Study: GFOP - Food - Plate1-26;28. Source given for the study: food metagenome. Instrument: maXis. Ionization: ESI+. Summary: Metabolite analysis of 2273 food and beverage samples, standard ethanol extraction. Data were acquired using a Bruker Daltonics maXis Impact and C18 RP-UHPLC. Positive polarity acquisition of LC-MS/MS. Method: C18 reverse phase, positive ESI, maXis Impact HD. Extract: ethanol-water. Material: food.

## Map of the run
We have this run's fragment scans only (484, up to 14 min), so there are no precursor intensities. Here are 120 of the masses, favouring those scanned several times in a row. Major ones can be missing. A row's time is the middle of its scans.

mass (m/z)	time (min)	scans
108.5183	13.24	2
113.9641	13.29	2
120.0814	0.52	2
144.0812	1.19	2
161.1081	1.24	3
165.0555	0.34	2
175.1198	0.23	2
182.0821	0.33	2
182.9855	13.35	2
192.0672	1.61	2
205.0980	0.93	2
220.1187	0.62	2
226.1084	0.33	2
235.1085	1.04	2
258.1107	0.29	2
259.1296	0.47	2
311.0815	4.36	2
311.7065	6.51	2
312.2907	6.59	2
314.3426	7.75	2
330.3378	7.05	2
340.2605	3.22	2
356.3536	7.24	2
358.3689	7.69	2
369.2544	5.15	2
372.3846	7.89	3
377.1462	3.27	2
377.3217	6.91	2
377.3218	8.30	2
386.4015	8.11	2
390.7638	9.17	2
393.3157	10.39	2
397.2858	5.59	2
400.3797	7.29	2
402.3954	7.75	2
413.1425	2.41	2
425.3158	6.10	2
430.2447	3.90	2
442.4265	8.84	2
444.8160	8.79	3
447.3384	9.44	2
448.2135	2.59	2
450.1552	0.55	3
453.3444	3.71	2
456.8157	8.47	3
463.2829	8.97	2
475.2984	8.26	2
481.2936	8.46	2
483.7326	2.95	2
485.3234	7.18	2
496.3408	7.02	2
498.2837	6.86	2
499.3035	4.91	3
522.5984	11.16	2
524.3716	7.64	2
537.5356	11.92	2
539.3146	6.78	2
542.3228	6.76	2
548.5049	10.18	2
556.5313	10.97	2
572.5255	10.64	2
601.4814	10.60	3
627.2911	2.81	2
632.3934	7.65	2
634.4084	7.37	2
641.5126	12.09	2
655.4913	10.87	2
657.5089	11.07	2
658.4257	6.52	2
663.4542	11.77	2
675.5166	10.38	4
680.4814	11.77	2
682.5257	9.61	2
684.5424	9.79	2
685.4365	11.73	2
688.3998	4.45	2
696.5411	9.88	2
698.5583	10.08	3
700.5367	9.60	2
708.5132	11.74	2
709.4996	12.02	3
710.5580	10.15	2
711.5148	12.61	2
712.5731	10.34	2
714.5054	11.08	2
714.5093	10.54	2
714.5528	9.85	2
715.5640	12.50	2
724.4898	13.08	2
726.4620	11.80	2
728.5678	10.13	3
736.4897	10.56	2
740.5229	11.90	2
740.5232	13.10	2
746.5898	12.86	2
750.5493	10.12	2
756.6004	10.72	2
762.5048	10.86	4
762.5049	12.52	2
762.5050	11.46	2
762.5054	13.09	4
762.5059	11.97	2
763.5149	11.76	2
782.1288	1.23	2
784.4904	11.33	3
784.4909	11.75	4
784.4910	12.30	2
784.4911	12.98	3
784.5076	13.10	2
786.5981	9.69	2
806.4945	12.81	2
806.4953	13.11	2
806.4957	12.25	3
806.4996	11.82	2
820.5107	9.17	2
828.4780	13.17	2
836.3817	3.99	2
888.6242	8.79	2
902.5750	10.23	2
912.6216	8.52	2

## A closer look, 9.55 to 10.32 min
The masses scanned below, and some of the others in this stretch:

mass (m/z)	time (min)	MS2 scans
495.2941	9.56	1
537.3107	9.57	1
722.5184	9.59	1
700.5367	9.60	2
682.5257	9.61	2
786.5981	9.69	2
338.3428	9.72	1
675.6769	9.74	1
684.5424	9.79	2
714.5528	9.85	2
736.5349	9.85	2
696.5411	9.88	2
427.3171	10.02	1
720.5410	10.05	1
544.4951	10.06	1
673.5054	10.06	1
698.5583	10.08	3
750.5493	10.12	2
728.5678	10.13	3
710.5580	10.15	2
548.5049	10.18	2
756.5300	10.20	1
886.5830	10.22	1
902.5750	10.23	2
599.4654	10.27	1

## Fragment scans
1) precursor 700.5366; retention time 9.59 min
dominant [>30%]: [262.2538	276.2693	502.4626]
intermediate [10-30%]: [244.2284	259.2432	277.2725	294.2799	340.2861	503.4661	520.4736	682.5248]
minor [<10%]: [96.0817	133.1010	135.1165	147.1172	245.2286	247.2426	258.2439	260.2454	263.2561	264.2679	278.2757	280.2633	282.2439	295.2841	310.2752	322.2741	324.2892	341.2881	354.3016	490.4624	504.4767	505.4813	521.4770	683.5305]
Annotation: Lipid HexCer 33:2;O3 (C39H73NO9, [M+H]+); chains and positions are not fixed. Confidence 0.93.
Fragment ions:
m/z 682.5248 C39H72NO8+ (loss of H2O)
m/z 520.4736 C33H62NO3+
m/z 502.4626 C33H60NO2+
m/z 490.4624 C32H60NO2+
m/z 354.3016 C21H40NO3+
m/z 340.2861 C20H38NO3+
m/z 310.2752 C19H36NO2+
m/z 294.2799 C19H36NO+
m/z 276.2693 C19H34N+
m/z 262.2538 C18H32N+
m/z 259.2432 C19H31+
m/z 258.2439 C15H32NO2+
m/z 245.2286 C18H29+
m/z 244.2284 C14H30NO2+

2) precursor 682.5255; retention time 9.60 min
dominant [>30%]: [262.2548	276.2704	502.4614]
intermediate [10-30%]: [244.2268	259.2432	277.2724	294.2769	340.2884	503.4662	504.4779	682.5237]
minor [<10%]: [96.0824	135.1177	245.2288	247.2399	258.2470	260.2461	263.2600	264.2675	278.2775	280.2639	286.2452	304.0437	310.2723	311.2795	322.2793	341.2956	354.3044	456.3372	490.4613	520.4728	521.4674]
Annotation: Elutes with scan 1, and the two masses fit one molecule, C39H73NO9, as [M+H]+ there and [M+H-H2O]+ here. The ion is then C39H72NO8+.
Fragment ions:
m/z 682.5237 C39H72NO8+ precursor
m/z 520.4728 C33H62NO3+
m/z 504.4779 C33H62NO2+
m/z 456.3372 C25H46NO6+
m/z 340.2884 C20H38NO3+
m/z 280.2639 C18H34NO+
m/z 276.2704 C19H34N+
m/z 262.2548 C18H32N+
m/z 259.2432 C19H31+
m/z 135.1177 C10H15+

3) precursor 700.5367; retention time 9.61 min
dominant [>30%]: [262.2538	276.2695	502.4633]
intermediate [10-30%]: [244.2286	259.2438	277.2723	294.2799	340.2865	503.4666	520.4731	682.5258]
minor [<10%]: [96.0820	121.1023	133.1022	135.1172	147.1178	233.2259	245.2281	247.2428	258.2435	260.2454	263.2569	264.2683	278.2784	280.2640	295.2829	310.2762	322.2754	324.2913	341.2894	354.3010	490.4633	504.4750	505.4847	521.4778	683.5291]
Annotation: Lipid HexCer 33:2;O3 (C39H73NO9, [M+H]+); chains and positions are not fixed. Confidence 0.93.
Fragment ions:
m/z 682.5258 C39H72NO8+ (loss of H2O)
m/z 520.4731 C33H62NO3+
m/z 502.4633 C33H60NO2+
m/z 354.3010 C21H40NO3+
m/z 340.2865 C20H38NO3+
m/z 310.2762 C19H36NO2+
m/z 294.2799 C19H36NO+
m/z 280.2640 C18H34NO+
m/z 276.2695 C19H34N+
m/z 262.2538 C18H32N+
m/z 259.2438 C19H31+
m/z 258.2435 C15H32NO2+
m/z 245.2281 C18H29+
m/z 244.2286 C14H30NO2+

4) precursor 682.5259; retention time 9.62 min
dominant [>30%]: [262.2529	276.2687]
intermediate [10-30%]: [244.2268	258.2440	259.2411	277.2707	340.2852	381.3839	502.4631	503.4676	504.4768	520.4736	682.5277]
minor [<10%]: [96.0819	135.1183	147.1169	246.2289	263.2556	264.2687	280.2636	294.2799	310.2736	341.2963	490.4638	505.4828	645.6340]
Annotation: Comes out with scan 1, and together they fit one molecule, C39H73NO9, as [M+H]+ there and [M+H-H2O]+ here. That would make the ion C39H72NO8+.
Fragment ions:
m/z 682.5277 C39H72NO8+ precursor
m/z 520.4736 C33H62NO3+
m/z 505.4828 C37H61+
m/z 503.4676 C30H63O5+
m/z 502.4631 C33H60NO2+
m/z 490.4638 C32H60NO2+
m/z 340.2852 C20H38NO3+
m/z 294.2799 C19H36NO+
m/z 280.2636 C18H34NO+
m/z 276.2687 C19H34N+
m/z 264.2687 C18H34N+
m/z 262.2529 C18H32N+
m/z 258.2440 C15H32NO2+
m/z 147.1169 C11H15+
m/z 135.1183 C10H15+
m/z 96.0819 C6H10N+

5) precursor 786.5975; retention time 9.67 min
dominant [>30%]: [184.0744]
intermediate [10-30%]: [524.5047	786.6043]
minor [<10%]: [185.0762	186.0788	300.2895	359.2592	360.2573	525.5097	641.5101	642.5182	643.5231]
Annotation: The ion is C44H85NO8P+. Confidence 1.00.
Fragment ions:
m/z 786.6043 C44H85NO8P+ precursor
m/z 524.5047 C33H66NO3+
m/z 184.0744 C5H15NO4P+

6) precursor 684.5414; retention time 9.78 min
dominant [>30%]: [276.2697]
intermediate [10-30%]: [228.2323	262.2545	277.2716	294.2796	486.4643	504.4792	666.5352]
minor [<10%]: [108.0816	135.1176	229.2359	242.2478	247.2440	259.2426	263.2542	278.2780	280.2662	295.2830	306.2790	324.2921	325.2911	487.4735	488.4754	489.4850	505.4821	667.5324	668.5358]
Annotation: Likely formula C39H73NO8 ([M+H]+, ion C39H74NO8+). Confidence 0.99. Likely class: Sphingolipids.
Fragment ions:
m/z 666.5352 C39H72NO7+ (loss of H2O)
m/z 504.4792 C33H62NO2+
m/z 324.2921 C20H38NO2+
m/z 294.2796 C19H36NO+
m/z 276.2697 C19H34N+
m/z 262.2545 C18H32N+
m/z 259.2426 C19H31+
m/z 228.2323 C14H30NO+

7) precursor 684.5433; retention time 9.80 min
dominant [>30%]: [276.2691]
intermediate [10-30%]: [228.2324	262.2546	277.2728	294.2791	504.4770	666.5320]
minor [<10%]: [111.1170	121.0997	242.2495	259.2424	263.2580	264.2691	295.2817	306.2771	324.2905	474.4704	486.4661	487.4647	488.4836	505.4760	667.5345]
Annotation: Likely formula C39H73NO8 ([M+H]+, ion C39H74NO8+). Confidence 0.99. Likely class: Sphingolipids.
Fragment ions:
m/z 666.5320 C39H72NO7+ (loss of H2O)
m/z 324.2905 C20H38NO2+
m/z 294.2791 C19H36NO+
m/z 276.2691 C19H34N+
m/z 262.2546 C18H32N+
m/z 259.2424 C19H31+
m/z 228.2324 C14H30NO+

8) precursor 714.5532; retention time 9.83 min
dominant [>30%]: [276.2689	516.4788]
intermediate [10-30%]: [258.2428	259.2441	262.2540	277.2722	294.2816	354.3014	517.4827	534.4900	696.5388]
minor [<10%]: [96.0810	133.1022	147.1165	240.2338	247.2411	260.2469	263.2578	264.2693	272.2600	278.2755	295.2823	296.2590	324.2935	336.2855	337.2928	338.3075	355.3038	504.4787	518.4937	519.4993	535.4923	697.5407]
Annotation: Likely formula C40H75NO9 ([M+H]+, ion C40H76NO9+). Confidence 0.98.
Fragment ions:
m/z 534.4900 C34H64NO3+
m/z 518.4937 C34H64NO2+
m/z 516.4788 C34H62NO2+
m/z 354.3014 C21H40NO3+
m/z 324.2935 C20H38NO2+
m/z 294.2816 C19H36NO+
m/z 276.2689 C19H34N+
m/z 262.2540 C18H32N+
m/z 259.2441 C19H31+
m/z 258.2428 C15H32NO2+

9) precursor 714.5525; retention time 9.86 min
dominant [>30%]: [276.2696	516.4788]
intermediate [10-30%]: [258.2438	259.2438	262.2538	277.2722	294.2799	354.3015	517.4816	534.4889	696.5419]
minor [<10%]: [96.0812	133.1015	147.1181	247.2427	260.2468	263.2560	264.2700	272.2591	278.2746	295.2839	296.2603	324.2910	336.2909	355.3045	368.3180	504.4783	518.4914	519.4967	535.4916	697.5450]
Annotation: Likely formula C40H75NO9 ([M+H]+, ion C40H76NO9+). Confidence 0.98. Likely class: Sphingolipids.
Fragment ions:
m/z 696.5419 C40H74NO8+ (loss of H2O)
m/z 534.4889 C34H64NO3+
m/z 516.4788 C34H62NO2+
m/z 354.3015 C21H40NO3+
m/z 336.2909 C21H38NO2+
m/z 324.2910 C20H38NO2+
m/z 294.2799 C19H36NO+
m/z 276.2696 C19H34N+
m/z 262.2538 C18H32N+
m/z 259.2438 C19H31+
m/z 258.2438 C15H32NO2+
m/z 247.2427 C18H31+

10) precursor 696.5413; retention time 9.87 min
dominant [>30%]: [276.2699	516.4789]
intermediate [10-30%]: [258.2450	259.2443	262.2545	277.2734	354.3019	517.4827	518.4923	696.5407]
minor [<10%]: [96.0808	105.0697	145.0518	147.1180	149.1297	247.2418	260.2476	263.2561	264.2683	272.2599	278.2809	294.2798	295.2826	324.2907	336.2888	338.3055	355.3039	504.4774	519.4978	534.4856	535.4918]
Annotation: Elutes with scan 8, and together they fit one molecule, C40H75NO9, as [M+H]+ there and [M+H-H2O]+ here. Without that clue: Tentatively the lipid HexCer 34:3;O2 (C40H73NO8, [M+H]+). Confidence 0.57.
Fragment ions:
m/z 696.5407 C40H74NO8+ precursor
m/z 519.4978 C38H63+
m/z 516.4789 C34H62NO2+
m/z 354.3019 C21H40NO3+
m/z 324.2907 C20H38NO2+
m/z 294.2798 C19H36NO+
m/z 276.2699 C19H34N+
m/z 262.2545 C18H32N+
m/z 259.2443 C19H31+
m/z 258.2450 C15H32NO2+

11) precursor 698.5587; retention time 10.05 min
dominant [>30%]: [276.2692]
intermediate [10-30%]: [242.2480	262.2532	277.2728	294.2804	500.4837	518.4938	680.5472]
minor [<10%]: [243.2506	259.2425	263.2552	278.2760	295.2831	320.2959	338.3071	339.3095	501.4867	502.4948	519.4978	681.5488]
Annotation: Likely the lipid HexCer 34:2;O2 (C40H75NO8, [M+H]+). Confidence 0.89.
Fragment ions:
m/z 680.5472 C40H74NO7+ (loss of H2O)
m/z 518.4938 C34H64NO2+
m/z 500.4837 C34H62NO+
m/z 338.3071 C21H40NO2+
m/z 294.2804 C19H36NO+
m/z 276.2692 C19H34N+
m/z 262.2532 C18H32N+
m/z 259.2425 C19H31+
m/z 242.2480 C15H32NO+

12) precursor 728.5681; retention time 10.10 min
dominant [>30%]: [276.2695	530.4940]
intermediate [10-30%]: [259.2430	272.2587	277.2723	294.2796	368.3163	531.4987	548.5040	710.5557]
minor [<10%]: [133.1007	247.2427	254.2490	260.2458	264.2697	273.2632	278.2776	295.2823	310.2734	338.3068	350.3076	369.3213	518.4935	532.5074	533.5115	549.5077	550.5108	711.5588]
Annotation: Lipid HexCer 35:2;O3 (C41H77NO9, [M+H]+); chains and positions are not fixed. Confidence 0.96.
Fragment ions:
m/z 548.5040 C35H66NO3+
m/z 530.4940 C35H64NO2+
m/z 368.3163 C22H42NO3+
m/z 350.3076 C22H40NO2+
m/z 338.3068 C21H40NO2+
m/z 294.2796 C19H36NO+
m/z 276.2695 C19H34N+
m/z 272.2587 C16H34NO2+
m/z 259.2430 C19H31+
m/z 247.2427 C18H31+

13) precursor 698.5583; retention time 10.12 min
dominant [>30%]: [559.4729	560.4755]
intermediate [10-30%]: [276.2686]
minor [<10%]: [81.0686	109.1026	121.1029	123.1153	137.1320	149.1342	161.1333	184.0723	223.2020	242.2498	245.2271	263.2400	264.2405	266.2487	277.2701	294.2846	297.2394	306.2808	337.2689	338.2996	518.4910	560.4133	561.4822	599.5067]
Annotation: Ion formula probably C40H76NO8+. This scan alone may not settle the call. Much of the strong signal is not assigned to this ion.

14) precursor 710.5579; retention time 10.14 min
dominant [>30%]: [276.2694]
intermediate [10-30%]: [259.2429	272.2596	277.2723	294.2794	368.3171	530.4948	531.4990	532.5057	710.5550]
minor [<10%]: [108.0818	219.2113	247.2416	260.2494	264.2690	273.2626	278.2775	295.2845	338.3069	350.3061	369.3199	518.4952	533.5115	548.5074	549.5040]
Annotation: Elutes with scan 12, and the two masses fit one molecule, C41H77NO9, as [M+H]+ there and [M+H-H2O]+ here. The ion is then C41H76NO8+.
Fragment ions:
m/z 710.5550 C41H76NO8+ precursor
m/z 548.5074 C35H66NO3+
m/z 532.5057 C39H64+•
m/z 530.4948 C35H64NO2+
m/z 368.3171 C22H42NO3+
m/z 338.3069 C21H40NO2+
m/z 294.2794 C19H36NO+
m/z 276.2694 C19H34N+
m/z 272.2596 C16H34NO2+
m/z 259.2429 C19H31+

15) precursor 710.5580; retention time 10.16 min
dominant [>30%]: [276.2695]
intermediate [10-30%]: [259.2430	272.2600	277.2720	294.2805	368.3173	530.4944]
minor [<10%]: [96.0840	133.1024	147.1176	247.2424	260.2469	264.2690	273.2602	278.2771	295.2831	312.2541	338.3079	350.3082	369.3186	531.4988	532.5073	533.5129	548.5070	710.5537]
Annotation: Elutes with scan 12, and the two masses fit one molecule, C41H77NO9, as [M+H]+ there and [M+H-H2O]+ here. That would make the ion C41H76NO8+.
Fragment ions:
m/z 710.5537 C41H76NO8+ precursor
m/z 548.5070 C35H66NO3+
m/z 530.4944 C35H64NO2+
m/z 368.3173 C22H42NO3+
m/z 338.3079 C21H40NO2+
m/z 294.2805 C19H36NO+
m/z 276.2695 C19H34N+
m/z 272.2600 C16H34NO2+
m/z 259.2430 C19H31+

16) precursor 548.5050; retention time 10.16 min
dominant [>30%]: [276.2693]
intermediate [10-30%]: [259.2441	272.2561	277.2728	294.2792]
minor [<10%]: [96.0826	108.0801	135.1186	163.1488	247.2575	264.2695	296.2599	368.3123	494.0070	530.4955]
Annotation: The ion is C35H66NO3+. Confidence 0.99.
Fragment ions:
m/z 530.4955 C35H64NO2+ (loss of H2O)
m/z 296.2599 C18H34NO2+
m/z 294.2792 C19H36NO+
m/z 276.2693 C19H34N+
m/z 264.2695 C18H34N+
m/z 259.2441 C19H31+
m/z 163.1488 C12H19+
m/z 135.1186 C10H15+

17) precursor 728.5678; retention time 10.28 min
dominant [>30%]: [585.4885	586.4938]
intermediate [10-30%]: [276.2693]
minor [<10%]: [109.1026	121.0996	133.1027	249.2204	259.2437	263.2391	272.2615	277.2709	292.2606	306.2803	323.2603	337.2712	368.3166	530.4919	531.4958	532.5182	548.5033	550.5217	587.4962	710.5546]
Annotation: Likely the lipid HexCer 35:2;O3 (C41H77NO9, [M+H]+). Confidence 0.81.
Fragment ions:
m/z 585.4885 C38H65O4+
m/z 276.2693 C19H34N+
m/z 263.2391 C18H31O+

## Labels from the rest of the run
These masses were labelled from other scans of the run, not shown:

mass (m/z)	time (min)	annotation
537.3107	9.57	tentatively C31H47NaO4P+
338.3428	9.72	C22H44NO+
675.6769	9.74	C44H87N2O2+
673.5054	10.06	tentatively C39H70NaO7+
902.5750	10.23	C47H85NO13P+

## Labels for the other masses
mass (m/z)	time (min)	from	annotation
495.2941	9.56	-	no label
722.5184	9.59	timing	probably [M+Na]+ of the molecule that gives 700.5367 (HexCer 33:2;O3)
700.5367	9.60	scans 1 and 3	HexCer 33:2;O3, C39H73NO9 [M+H]+
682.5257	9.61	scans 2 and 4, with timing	probably [M+H-H2O]+ of the molecule that gives 700.5367 (HexCer 33:2;O3)
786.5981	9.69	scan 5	C44H85NO8P+
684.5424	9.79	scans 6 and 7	probably C39H73NO8 [M+H]+
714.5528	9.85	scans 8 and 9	probably C40H75NO9 [M+H]+
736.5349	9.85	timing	probably [M+Na]+ of the molecule that gives 714.5528 (C40H75NO9)
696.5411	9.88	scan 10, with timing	tentatively HexCer 34:3;O2, C40H73NO8 [M+H]+, though it may just be [M+H-H2O]+ of the molecule that gives 714.5528 (C40H75NO9)
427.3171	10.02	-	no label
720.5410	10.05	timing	probably [M+Na]+ of the molecule that gives 698.5583 (likely HexCer 34:2;O2)
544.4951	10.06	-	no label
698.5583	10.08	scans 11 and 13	likely HexCer 34:2;O2, C40H75NO8 [M+H]+
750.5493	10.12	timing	probably [M+Na]+ of the molecule that gives 728.5678 (HexCer 35:2;O3)
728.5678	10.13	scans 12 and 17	HexCer 35:2;O3, C41H77NO9 [M+H]+
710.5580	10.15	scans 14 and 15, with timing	probably [M+H-H2O]+ of the molecule that gives 728.5678 (HexCer 35:2;O3)
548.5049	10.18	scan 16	C35H66NO3+
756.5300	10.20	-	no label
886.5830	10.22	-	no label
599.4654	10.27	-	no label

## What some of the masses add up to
- At 9.60 min, 3 masses probably come from one molecule, HexCer 33:2;O3 (C39H73NO9): 700.5367 [M+H]+, 722.5184 [M+Na]+ and 682.5257 [M+H-H2O]+.
- At 9.85 min, 2 masses probably come from one molecule, C40H75NO9: 714.5528 [M+H]+ and 736.5349 [M+Na]+.
- At 10.08 min, 2 masses probably come from one molecule, likely HexCer 34:2;O2 (C40H75NO8): 698.5583 [M+H]+ and 720.5410 [M+Na]+.
- At 10.13 min, 3 masses probably come from one molecule, HexCer 35:2;O3 (C41H77NO9): 728.5678 [M+H]+, 750.5493 [M+Na]+ and 710.5580 [M+H-H2O]+.